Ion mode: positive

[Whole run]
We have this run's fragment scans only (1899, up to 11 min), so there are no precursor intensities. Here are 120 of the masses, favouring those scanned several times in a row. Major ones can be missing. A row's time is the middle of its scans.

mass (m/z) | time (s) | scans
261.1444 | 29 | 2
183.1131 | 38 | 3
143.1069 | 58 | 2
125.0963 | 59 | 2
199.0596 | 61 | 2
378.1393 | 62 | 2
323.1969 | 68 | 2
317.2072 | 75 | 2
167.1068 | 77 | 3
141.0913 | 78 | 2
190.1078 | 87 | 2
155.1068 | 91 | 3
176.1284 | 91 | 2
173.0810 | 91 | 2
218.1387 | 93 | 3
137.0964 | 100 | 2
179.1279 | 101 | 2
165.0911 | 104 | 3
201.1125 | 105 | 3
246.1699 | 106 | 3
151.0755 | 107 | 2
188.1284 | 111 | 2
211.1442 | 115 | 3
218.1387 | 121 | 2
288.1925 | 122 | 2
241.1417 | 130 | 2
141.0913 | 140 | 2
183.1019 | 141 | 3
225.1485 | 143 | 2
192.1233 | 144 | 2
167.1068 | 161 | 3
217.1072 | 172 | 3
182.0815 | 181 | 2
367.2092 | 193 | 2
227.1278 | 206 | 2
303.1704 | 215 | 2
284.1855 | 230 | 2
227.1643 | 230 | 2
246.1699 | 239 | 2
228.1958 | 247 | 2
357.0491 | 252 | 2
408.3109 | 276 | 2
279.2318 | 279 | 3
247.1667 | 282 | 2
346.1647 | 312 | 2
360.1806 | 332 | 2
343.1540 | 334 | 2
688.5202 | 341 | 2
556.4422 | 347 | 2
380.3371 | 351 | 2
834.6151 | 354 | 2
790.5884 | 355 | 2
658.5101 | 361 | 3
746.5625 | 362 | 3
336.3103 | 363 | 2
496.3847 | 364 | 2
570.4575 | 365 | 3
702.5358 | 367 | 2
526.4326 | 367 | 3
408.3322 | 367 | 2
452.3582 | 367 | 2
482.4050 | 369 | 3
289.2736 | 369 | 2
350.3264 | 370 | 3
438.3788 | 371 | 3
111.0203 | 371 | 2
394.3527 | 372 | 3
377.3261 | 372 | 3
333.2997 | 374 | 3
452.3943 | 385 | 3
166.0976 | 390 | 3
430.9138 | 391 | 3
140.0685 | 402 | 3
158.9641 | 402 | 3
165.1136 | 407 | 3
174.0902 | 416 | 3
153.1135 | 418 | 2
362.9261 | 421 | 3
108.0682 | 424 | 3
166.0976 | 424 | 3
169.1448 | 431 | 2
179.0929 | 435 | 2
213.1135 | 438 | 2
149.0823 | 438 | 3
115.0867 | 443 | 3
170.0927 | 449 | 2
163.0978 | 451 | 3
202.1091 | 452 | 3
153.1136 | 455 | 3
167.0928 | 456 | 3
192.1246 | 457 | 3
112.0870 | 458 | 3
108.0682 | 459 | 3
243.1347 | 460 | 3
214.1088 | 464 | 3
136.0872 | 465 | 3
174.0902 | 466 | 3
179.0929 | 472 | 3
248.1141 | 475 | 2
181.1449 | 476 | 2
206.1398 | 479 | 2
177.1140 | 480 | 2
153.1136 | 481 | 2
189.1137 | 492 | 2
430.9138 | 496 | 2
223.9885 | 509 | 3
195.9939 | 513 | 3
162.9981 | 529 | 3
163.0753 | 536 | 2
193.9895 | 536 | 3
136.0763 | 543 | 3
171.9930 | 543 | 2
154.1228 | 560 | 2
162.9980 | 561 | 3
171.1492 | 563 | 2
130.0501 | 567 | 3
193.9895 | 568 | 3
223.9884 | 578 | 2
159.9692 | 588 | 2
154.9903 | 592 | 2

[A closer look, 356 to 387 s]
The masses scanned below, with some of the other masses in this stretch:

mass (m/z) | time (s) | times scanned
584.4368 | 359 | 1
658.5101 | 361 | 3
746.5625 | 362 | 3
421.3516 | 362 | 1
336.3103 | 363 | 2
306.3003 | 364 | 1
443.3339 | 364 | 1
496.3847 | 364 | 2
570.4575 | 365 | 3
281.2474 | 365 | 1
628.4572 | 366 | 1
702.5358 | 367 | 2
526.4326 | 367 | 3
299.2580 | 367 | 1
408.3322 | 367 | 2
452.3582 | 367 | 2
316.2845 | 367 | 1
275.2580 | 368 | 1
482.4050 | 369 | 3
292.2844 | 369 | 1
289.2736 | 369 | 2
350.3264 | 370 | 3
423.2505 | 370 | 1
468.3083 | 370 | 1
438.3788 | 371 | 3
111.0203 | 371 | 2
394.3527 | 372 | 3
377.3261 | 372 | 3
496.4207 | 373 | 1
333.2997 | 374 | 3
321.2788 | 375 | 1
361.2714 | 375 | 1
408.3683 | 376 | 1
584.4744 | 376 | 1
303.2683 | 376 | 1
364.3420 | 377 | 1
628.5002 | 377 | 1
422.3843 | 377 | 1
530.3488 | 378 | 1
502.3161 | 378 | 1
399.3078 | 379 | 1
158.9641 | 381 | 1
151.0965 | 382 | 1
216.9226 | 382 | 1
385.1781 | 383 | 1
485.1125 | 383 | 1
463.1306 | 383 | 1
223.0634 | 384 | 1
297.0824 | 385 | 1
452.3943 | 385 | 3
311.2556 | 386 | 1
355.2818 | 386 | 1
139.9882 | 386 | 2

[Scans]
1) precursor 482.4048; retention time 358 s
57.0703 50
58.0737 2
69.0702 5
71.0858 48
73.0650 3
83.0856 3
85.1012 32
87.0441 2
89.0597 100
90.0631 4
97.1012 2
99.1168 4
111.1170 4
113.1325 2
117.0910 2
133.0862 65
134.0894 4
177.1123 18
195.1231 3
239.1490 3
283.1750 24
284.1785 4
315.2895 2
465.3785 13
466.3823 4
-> C25H56NO7+; most likely C25H52O7 as [M+NH4]+. No structure assigned. Estimated probability 1.00.
Annotated peaks:
  57.0703 C4H9+
  69.0702 C5H9+
  71.0858 C5H11+
  85.1012 C6H13+
  283.1750 C12H27O7+
  465.3785 C25H53O7+

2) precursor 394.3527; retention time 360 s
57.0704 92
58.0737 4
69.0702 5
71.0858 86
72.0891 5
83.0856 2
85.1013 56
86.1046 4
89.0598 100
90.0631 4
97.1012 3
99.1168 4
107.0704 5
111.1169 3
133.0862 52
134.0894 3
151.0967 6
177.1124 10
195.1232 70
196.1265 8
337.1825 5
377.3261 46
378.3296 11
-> C21H48NO5+; most likely C21H44O5 as [M+NH4]+. No structure assigned. Estimated probability 0.99.
Annotated peaks:
  57.0704 C4H9+
  69.0702 C5H9+
  71.0858 C5H11+
  85.1013 C6H13+
  107.0704 C4H11O3+
  151.0967 C6H15O4+
  195.1232 C8H19O5+
  377.3261 C21H45O5+

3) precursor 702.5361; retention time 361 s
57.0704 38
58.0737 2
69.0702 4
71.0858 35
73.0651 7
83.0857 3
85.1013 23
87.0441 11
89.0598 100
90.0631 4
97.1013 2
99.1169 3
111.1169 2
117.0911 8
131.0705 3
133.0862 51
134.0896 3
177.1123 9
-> C35H76NO12+; most likely C35H72O12 as [M+NH4]+. No structure assigned. Estimated probability 0.96.
Annotated peaks:
  57.0704 C4H9+
  71.0858 C5H11+
  73.0651 C4H9O+
  85.1013 C6H13+
  87.0441 C4H7O2+
  89.0598 C4H9O2+
  117.0911 C6H13O2+
  133.0862 C6H13O3+
  177.1123 C8H17O4+

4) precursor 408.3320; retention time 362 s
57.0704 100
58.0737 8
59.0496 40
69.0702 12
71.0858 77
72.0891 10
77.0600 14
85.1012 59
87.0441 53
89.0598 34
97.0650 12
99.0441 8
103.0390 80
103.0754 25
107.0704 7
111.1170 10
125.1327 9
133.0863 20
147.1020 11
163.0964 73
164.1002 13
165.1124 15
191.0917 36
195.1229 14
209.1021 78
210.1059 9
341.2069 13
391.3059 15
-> C21H46NO6+; most likely C21H42O6 as [M+NH4]+. No structure assigned. Estimated probability 0.97.
Annotated peaks:
  57.0704 C4H9+
  59.0496 C3H7O+
  69.0702 C5H9+
  71.0858 C5H11+
  77.0600 C3H9O2+
  85.1012 C6H13+
  87.0441 C4H7O2+
  97.0650 C6H9O+
  99.0441 C5H7O2+
  103.0390 C4H7O3+
  103.0754 C5H11O2+
  107.0704 C4H11O3+
  111.1170 C8H15+
  125.1327 C9H17+
  147.1020 C7H15O3+
  163.0964 C7H15O4+
  165.1124 C7H17O4+
  191.0917 C8H15O5+
  195.1229 C8H19O5+
  209.1021 C8H17O6+
  391.3059 C21H43O6+

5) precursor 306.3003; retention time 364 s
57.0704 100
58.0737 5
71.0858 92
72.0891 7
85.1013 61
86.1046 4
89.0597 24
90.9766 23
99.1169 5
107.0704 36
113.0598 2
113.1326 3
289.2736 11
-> C17H40NO3+; most likely C17H36O3 as [M+NH4]+. No structure assigned. Estimated probability 0.96.
Annotated peaks:
  57.0704 C4H9+
  71.0858 C5H11+
  85.1013 C6H13+
  99.1169 C7H15+
  107.0704 C4H11O3+
  289.2736 C17H37O3+
Ranked candidates for C17H36O3 [M+NH4]+:
  2-(2-tridecoxyethoxy)ethanol, CCCCCCCCCCCCCOCCOCCO 16%
  none of these 84%

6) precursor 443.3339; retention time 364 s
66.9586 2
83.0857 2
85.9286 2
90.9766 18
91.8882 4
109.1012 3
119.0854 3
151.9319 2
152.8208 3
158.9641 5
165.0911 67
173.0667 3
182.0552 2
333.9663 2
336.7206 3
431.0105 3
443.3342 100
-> C23H48NaO6+; most likely C23H48O6 as [M+Na]+. No structure assigned. Another ion of the same compound would help confirm this. Estimated probability 0.92.
Annotated peaks:
  109.1012 C8H13+
  119.0854 C9H11+
  165.0911 C10H13O2+
  443.3342 C23H48NaO6+ precursor

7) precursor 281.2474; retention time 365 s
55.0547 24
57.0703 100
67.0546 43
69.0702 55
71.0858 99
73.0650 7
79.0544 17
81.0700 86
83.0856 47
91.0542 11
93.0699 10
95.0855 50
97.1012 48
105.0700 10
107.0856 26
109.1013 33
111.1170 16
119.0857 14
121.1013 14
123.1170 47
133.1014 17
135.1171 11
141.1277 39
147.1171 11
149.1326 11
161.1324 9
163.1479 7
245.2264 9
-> The ion is C18H33O2+. Estimated probability 1.00.
Annotated peaks:
  55.0547 C4H7+
  57.0703 C4H9+
  67.0546 C5H7+
  69.0702 C5H9+
  71.0858 C5H11+
  73.0650 C4H9O+
  79.0544 C6H7+
  81.0700 C6H9+
  83.0856 C6H11+
  91.0542 C7H7+
  93.0699 C7H9+
  95.0855 C7H11+
  97.1012 C7H13+
  105.0700 C8H9+
  107.0856 C8H11+
  109.1013 C8H13+
  111.1170 C8H15+
  119.0857 C9H11+
  121.1013 C9H13+
  123.1170 C9H15+
  133.1014 C10H13+
  135.1171 C10H15+
  141.1277 C9H17O+
  147.1171 C11H15+
  149.1326 C11H17+
  163.1479 C12H19+
  245.2264 C18H29+

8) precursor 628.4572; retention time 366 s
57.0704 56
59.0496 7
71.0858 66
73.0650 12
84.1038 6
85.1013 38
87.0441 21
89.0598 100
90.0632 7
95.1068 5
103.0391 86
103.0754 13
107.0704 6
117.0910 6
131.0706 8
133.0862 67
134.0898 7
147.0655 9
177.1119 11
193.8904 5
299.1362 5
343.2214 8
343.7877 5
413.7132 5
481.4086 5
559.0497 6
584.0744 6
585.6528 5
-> Fragments with one fitting formula: 147.0655 C6H11O4+, 133.0862 C6H13O3+, 131.0706 C6H11O3+, 117.0910 C6H13O2+, 107.0704 C4H11O3+, 103.0754 C5H11O2+, 103.0391 C4H7O3+, 89.0598 C4H9O2+, 87.0441 C4H7O2+, 85.1013 C6H13+, 73.0650 C4H9O+, 71.0858 C5H11+, 59.0496 C3H7O+, 57.0704 C4H9+. Often a marker: 133.0862 (polyethylene glycol unit), 89.0598 (polyethylene glycol unit); isomers are possible.

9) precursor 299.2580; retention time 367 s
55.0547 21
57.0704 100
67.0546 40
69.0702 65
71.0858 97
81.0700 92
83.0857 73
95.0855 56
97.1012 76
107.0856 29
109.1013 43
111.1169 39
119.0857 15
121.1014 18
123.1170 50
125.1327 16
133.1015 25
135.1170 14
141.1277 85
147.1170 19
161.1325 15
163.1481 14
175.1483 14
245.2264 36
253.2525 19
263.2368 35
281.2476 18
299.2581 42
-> The ion is C18H35O3+. Estimated probability 1.00.
Annotated peaks:
  55.0547 C4H7+
  57.0704 C4H9+
  67.0546 C5H7+
  69.0702 C5H9+
  71.0858 C5H11+
  81.0700 C6H9+
  83.0857 C6H11+
  95.0855 C7H11+
  97.1012 C7H13+
  107.0856 C8H11+
  109.1013 C8H13+
  111.1169 C8H15+
  119.0857 C9H11+
  121.1014 C9H13+
  123.1170 C9H15+
  125.1327 C9H17+
  133.1015 C10H13+
  135.1170 C10H15+
  141.1277 C9H17O+
  147.1170 C11H15+
  161.1325 C12H17+
  163.1481 C12H19+
  245.2264 C18H29+
  253.2525 C17H33O+
  263.2368 C18H31O+
  281.2476 C18H33O2+
  299.2581 C18H35O3+ precursor

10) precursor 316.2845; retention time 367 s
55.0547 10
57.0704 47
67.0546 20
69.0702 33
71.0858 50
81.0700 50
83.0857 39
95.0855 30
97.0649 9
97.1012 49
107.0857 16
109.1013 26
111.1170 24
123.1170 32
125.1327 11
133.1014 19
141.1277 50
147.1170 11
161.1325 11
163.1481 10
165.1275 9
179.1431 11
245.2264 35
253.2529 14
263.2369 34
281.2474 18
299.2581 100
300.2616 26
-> The ion is C18H38NO3+. Estimated probability 1.00. Class: Fatty Acyls.
Annotated peaks:
  55.0547 C4H7+
  57.0704 C4H9+
  67.0546 C5H7+
  69.0702 C5H9+
  71.0858 C5H11+
  81.0700 C6H9+
  83.0857 C6H11+
  95.0855 C7H11+
  97.0649 C6H9O+
  97.1012 C7H13+
  107.0857 C8H11+
  109.1013 C8H13+
  111.1170 C8H15+
  123.1170 C9H15+
  125.1327 C9H17+
  133.1014 C10H13+
  141.1277 C9H17O+
  147.1170 C11H15+
  161.1325 C12H17+
  163.1481 C12H19+
  165.1275 C11H17O+
  245.2264 C18H29+
  253.2529 C17H33O+
  263.2369 C18H31O+
  281.2474 C18H33O2+
  299.2581 C18H35O3+

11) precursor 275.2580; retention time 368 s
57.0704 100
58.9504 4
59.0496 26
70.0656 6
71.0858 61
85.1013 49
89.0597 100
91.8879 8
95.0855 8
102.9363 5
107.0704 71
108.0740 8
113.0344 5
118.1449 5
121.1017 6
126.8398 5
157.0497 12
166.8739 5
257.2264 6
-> The ion is C16H35O3+. Estimated probability 1.00. Class: Organooxygen compounds.
Annotated peaks:
  57.0704 C4H9+
  59.0496 C3H7O+
  71.0858 C5H11+
  85.1013 C6H13+
  95.0855 C7H11+
  107.0704 C4H11O3+
  121.1017 C9H13+

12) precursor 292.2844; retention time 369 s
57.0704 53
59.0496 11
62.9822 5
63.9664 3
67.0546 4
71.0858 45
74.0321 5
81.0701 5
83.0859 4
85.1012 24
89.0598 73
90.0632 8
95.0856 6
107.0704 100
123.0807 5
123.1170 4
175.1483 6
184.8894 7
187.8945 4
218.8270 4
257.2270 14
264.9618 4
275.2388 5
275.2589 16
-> [M+NH4]+ of C16H34O3; a weak lead is 2-(2-dodecoxyethoxy)ethanol, CCCCCCCCCCCCOCCOCCO or something close to it. Estimated probability 0.56.
Annotated peaks:
  57.0704 C4H9+
  59.0496 C3H7O+
  71.0858 C5H11+
  81.0701 C6H9+
  83.0859 C6H11+
  85.1012 C6H13+
  95.0856 C7H11+
  107.0704 C4H11O3+
  123.1170 C9H15+
  275.2589 C16H35O3+

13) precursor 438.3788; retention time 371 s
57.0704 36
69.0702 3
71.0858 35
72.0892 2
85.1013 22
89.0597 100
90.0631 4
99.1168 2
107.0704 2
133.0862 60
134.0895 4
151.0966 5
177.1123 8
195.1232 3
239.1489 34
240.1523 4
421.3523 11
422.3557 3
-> C23H52NO6+; most likely C23H48O6 as [M+NH4]+. No structure assigned. Estimated probability 0.99.
Annotated peaks:
  57.0704 C4H9+
  71.0858 C5H11+
  85.1013 C6H13+
  151.0966 C6H15O4+
  239.1489 C10H23O6+
  421.3523 C23H49O6+

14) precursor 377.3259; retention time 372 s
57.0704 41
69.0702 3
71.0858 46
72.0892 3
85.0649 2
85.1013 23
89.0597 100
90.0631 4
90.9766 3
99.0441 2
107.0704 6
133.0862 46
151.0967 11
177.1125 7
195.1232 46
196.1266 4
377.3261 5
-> Comes out with scan 2, and the two masses fit one molecule, C21H44O5, as [M+NH4]+ there and [M+H]+ here. [M+H]+ of C21H44O5; a weak lead is 2-[2-[2-(2-tridecoxyethoxy)ethoxy]ethoxy]ethanol, CCCCCCCCCCCCCOCCOCCOCCOCCO or something close to it. Estimated probability 0.58. Class: Organooxygen compounds.
Annotated peaks:
  57.0704 C4H9+
  71.0858 C5H11+
  85.1013 C6H13+
  107.0704 C4H11O3+
  151.0967 C6H15O4+
  195.1232 C8H19O5+
  377.3261 C21H45O5+ precursor

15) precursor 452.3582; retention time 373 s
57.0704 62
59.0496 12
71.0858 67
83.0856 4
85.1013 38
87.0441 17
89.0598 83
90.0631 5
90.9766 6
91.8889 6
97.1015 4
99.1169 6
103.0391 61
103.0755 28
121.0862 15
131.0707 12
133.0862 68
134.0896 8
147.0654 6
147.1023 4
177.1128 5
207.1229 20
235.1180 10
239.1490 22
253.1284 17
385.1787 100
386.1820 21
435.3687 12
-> C23H50NO7+; most likely C23H46O7 as [M+NH4]+. No structure assigned. Estimated probability 0.96.
Annotated peaks:
  57.0704 C4H9+
  59.0496 C3H7O+
  71.0858 C5H11+
  83.0856 C6H11+
  85.1013 C6H13+
  87.0441 C4H7O2+
  89.0598 C4H9O2+
  99.1169 C7H15+
  103.0391 C4H7O3+
  103.0755 C5H11O2+
  121.0862 C5H13O3+
  131.0707 C6H11O3+
  133.0862 C6H13O3+
  147.0654 C6H11O4+
  147.1023 C7H15O3+
  177.1128 C8H17O4+
  207.1229 C9H19O5+
  235.1180 C10H19O6+
  239.1490 C10H23O6+
  253.1284 C10H21O7+

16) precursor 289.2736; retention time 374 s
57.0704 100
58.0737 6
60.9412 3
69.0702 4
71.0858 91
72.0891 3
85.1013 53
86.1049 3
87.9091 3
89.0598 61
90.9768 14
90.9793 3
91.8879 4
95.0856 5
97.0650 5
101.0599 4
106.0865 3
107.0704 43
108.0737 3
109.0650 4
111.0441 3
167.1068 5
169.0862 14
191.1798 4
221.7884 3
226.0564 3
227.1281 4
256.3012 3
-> C17H37O3+; most likely C17H36O3 as [M+H]+. No structure assigned. Estimated probability 0.97.
Annotated peaks:
  57.0704 C4H9+
  71.0858 C5H11+
  85.1013 C6H13+
  95.0856 C7H11+
  97.0650 C6H9O+
  101.0599 C5H9O2+
  107.0704 C4H11O3+
  191.1798 C14H23+
Ranked candidates for C17H36O3 [M+H]+:
  2-(2-tridecoxyethoxy)ethanol, CCCCCCCCCCCCCOCCOCCO 27%
  none of these 73%

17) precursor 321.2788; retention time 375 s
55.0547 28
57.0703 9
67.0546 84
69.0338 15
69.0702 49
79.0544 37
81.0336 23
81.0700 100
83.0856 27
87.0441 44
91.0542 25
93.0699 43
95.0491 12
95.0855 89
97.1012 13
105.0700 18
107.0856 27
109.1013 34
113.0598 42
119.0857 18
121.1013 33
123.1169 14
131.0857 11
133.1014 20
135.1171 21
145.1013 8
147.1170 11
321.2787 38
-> The ion is C21H37O2+. Estimated probability 1.00.
Annotated peaks:
  55.0547 C4H7+
  57.0703 C4H9+
  67.0546 C5H7+
  69.0338 C4H5O+
  69.0702 C5H9+
  79.0544 C6H7+
  81.0336 C5H5O+
  81.0700 C6H9+
  83.0856 C6H11+
  87.0441 C4H7O2+
  91.0542 C7H7+
  93.0699 C7H9+
  95.0491 C6H7O+
  95.0855 C7H11+
  97.1012 C7H13+
  105.0700 C8H9+
  107.0856 C8H11+
  109.1013 C8H13+
  113.0598 C6H9O2+
  119.0857 C9H11+
  121.1013 C9H13+
  123.1169 C9H15+
  131.0857 C10H11+
  133.1014 C10H13+
  135.1171 C10H15+
  145.1013 C11H13+
  147.1170 C11H15+
  321.2787 C21H37O2+ precursor

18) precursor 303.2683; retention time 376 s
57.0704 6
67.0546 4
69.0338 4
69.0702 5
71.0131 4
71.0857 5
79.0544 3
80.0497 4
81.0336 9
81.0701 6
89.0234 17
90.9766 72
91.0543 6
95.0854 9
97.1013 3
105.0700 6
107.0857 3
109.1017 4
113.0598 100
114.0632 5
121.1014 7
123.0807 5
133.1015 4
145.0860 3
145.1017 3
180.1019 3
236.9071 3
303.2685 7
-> Ion formula probably C21H35O+. Much of the strong signal is not assigned to this ion.

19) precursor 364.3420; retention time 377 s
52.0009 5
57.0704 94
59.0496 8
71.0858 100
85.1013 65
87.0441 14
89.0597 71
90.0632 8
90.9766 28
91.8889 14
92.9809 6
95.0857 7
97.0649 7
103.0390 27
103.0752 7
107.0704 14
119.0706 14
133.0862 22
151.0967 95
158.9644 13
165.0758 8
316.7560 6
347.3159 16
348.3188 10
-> C20H46NO4+; most likely C20H42O4 as [M+NH4]+. No structure assigned. Estimated probability 0.97.
Annotated peaks:
  57.0704 C4H9+
  59.0496 C3H7O+
  71.0858 C5H11+
  85.1013 C6H13+
  87.0441 C4H7O2+
  95.0857 C7H11+
  97.0649 C6H9O+
  103.0390 C4H7O3+
  103.0752 C5H11O2+
  107.0704 C4H11O3+
  119.0706 C5H11O3+
  151.0967 C6H15O4+
  347.3159 C20H43O4+
Ranked candidates for C20H42O4 [M+NH4]+:
  2-[2-(2-tetradecoxyethoxy)ethoxy]ethanol, CCCCCCCCCCCCCCOCCOCCOCCO 44%
  none of these 56%

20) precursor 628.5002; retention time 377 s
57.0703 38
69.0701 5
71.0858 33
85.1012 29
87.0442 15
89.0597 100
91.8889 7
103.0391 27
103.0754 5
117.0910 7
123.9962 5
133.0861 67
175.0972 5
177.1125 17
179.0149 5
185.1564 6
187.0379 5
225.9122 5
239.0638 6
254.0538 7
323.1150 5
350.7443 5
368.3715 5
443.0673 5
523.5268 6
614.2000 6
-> C32H70NO10+; most likely C32H66O10 as [M+NH4]+. No structure assigned. Estimated probability 0.93. Class: Organooxygen compounds.
Annotated peaks:
  57.0703 C4H9+
  69.0701 C5H9+
  71.0858 C5H11+
  85.1012 C6H13+
  87.0442 C4H7O2+
  89.0597 C4H9O2+
  103.0391 C4H7O3+
  103.0754 C5H11O2+
  117.0910 C6H13O2+
  133.0861 C6H13O3+
  175.0972 C8H15O4+
  177.1125 C8H17O4+
Ranked candidates for C32H66O10 [M+NH4]+:
  CCCCCCCCCCCCCCOCCOCCOCCOCCOCCOCCOCCOCCOCCO 50%
  none of these 50%

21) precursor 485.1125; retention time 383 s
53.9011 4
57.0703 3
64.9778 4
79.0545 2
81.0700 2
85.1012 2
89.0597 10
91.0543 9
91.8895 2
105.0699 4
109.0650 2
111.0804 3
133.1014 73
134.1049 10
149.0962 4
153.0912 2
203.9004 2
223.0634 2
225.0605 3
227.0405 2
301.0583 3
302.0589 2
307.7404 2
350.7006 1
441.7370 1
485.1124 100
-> The ion is C23H21F3N2NaO3S+. Another ion of the same compound would help confirm this. Estimated probability 0.95.
Annotated peaks:
  91.0543 C7H7+
  105.0699 C8H9+
  133.1014 C10H13+
  149.0962 C10H13O+
  225.0605 C9H9F3N2Na+
  485.1124 C23H21F3N2NaO3S+ precursor

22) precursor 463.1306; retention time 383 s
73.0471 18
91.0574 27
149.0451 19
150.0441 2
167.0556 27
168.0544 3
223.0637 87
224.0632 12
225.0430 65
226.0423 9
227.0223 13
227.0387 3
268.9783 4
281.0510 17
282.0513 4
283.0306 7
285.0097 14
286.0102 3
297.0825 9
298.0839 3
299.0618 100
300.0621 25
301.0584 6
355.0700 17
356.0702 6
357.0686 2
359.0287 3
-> [M+H-2H2O]+ of C23H25F3N2O5S; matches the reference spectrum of CC1CN(c2ccc(OC(F)(F)F)cc2)CC(C)N1S(=O)(=O)c1cccc2c1CC(C(=O)O)C2.
Annotated peaks:
  91.0574 C4H11S+
  297.0825 C20H10FN2+
  299.0618 C16H13NO3S+•
  355.0700 C19H10F3N2O2+

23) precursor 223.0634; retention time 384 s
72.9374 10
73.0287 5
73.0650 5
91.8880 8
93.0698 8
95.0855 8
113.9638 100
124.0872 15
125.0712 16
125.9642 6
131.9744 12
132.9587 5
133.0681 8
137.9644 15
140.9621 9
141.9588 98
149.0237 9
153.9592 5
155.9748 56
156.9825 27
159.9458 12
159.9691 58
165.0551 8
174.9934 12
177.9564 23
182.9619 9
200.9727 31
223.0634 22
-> Likely inorganic or metal-containing ion. Estimated probability 0.80.

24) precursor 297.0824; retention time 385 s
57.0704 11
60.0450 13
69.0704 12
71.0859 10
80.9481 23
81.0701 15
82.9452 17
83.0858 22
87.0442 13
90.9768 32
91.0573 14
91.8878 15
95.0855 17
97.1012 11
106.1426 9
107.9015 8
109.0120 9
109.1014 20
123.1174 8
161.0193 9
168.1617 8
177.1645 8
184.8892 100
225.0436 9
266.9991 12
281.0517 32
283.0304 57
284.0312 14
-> Fragments with one fitting formula: 95.0855 C7H11+, 87.0442 C4H7O2+, 83.0858 C6H11+, 81.0701 C6H9+, 71.0859 C5H11+, 57.0704 C4H9+.

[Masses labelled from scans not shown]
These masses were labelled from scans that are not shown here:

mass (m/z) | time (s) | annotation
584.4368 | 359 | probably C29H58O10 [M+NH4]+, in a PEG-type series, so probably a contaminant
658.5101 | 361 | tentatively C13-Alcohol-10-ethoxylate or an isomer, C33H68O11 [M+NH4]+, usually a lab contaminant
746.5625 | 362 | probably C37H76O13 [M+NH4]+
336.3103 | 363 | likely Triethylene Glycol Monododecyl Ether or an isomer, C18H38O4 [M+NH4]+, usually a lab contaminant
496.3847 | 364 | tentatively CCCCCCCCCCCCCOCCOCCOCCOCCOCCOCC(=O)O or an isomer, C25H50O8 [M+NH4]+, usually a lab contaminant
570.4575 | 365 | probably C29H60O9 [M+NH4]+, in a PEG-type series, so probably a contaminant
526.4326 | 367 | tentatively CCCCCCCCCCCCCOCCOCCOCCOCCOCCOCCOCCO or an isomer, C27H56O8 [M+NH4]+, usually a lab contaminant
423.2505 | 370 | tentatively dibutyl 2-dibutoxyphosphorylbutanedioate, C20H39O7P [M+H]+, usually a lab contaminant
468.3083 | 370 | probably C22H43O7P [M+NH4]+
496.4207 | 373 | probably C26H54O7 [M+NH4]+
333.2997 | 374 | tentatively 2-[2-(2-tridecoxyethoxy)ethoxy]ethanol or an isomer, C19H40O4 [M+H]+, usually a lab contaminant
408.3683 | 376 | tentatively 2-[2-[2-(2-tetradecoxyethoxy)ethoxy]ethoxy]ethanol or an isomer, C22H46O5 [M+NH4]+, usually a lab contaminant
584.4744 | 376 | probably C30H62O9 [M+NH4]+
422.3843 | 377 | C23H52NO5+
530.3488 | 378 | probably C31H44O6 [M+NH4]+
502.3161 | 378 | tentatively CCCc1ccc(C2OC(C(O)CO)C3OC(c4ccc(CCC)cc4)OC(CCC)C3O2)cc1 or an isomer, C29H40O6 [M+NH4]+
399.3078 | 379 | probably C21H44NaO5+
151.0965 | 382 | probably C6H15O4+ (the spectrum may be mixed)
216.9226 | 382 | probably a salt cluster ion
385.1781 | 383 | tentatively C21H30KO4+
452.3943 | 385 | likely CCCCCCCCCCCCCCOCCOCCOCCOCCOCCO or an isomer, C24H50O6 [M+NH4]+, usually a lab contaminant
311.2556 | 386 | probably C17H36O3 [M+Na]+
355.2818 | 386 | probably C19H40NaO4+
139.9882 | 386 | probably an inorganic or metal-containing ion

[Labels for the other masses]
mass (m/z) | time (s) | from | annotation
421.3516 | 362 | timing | probably [M+H]+ of the molecule that gives 443.3339 (C23H48O6)
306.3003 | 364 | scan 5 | probably C17H36O3 [M+NH4]+, in a PEG-type series, so probably a contaminant
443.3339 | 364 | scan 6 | probably C23H48O6 [M+Na]+
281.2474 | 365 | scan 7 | C18H33O2+
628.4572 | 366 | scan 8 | unassigned
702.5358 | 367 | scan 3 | probably C35H72O12 [M+NH4]+
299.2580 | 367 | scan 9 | C18H35O3+
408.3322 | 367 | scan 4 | probably C21H42O6 [M+NH4]+, in a PEG-type series, so probably a contaminant
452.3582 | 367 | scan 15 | probably C23H46O7 [M+NH4]+, in a PEG-type series, so probably a contaminant
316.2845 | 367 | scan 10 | C18H38NO3+
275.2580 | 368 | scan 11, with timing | probably [M+H]+ of the molecule that gives 292.2844 (tentatively 2-(2-dodecoxyethoxy)ethanol or an isomer), usually a lab contaminant
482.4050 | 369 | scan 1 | probably C25H52O7 [M+NH4]+, in a PEG-type series, so probably a contaminant
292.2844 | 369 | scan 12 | tentatively 2-(2-dodecoxyethoxy)ethanol or an isomer, C16H34O3 [M+NH4]+, usually a lab contaminant
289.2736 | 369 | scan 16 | probably C17H36O3 [M+H]+
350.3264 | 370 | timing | probably [M+NH4]+ of the molecule that gives 333.2997 (tentatively 2-[2-(2-tridecoxyethoxy)ethoxy]ethanol or an isomer), usually a lab contaminant
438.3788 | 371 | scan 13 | probably C23H48O6 [M+NH4]+, in a PEG-type series, so probably a contaminant
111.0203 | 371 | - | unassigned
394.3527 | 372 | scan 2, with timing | probably [M+NH4]+ of the molecule that gives 377.3261 (C21H44O5), usually a lab contaminant
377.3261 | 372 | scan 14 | tentatively 2-[2-[2-(2-tridecoxyethoxy)ethoxy]ethoxy]ethanol or an isomer, C21H44O5 [M+H]+, usually a lab contaminant
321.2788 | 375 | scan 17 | C21H37O2+
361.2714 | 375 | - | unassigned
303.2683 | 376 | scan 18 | tentatively C21H35O+ (the spectrum may be mixed)
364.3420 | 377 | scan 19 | probably C20H42O4 [M+NH4]+
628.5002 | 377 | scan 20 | probably C32H66O10 [M+NH4]+
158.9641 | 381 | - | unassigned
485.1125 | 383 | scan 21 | probably C23H21F3N2NaO3S+
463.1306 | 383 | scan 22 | putatively CC1CN(c2ccc(OC(F)(F)F)cc2)CC(C)N1S(=O)(=O)c1cccc2c1CC(C(=O)O)C2, C23H25F3N2O5S [M+H-2H2O]+
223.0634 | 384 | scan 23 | probably an inorganic or metal-containing ion
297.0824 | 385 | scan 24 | unassigned

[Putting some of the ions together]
- At 364 s, 2 masses probably come from one molecule, C23H48O6: 443.3339 [M+Na]+ and 421.3516 [M+H]+.
- At 369 s, 2 masses probably come from one molecule, tentatively 2-(2-dodecoxyethoxy)ethanol or an isomer (C16H34O3), usually a lab contaminant: 292.2844 [M+NH4]+ and 275.2580 [M+H]+.
- At 372 s, 2 masses probably come from one molecule, tentatively 2-[2-[2-(2-tridecoxyethoxy)ethoxy]ethoxy]ethanol or an isomer (C21H44O5), usually a lab contaminant: 377.3261 [M+H]+ and 394.3527 [M+NH4]+.
- At 374 s, 2 masses probably come from one molecule, tentatively 2-[2-(2-tridecoxyethoxy)ethoxy]ethanol or an isomer (C19H40O4), usually a lab contaminant: 333.2997 [M+H]+ and 350.3264 [M+NH4]+.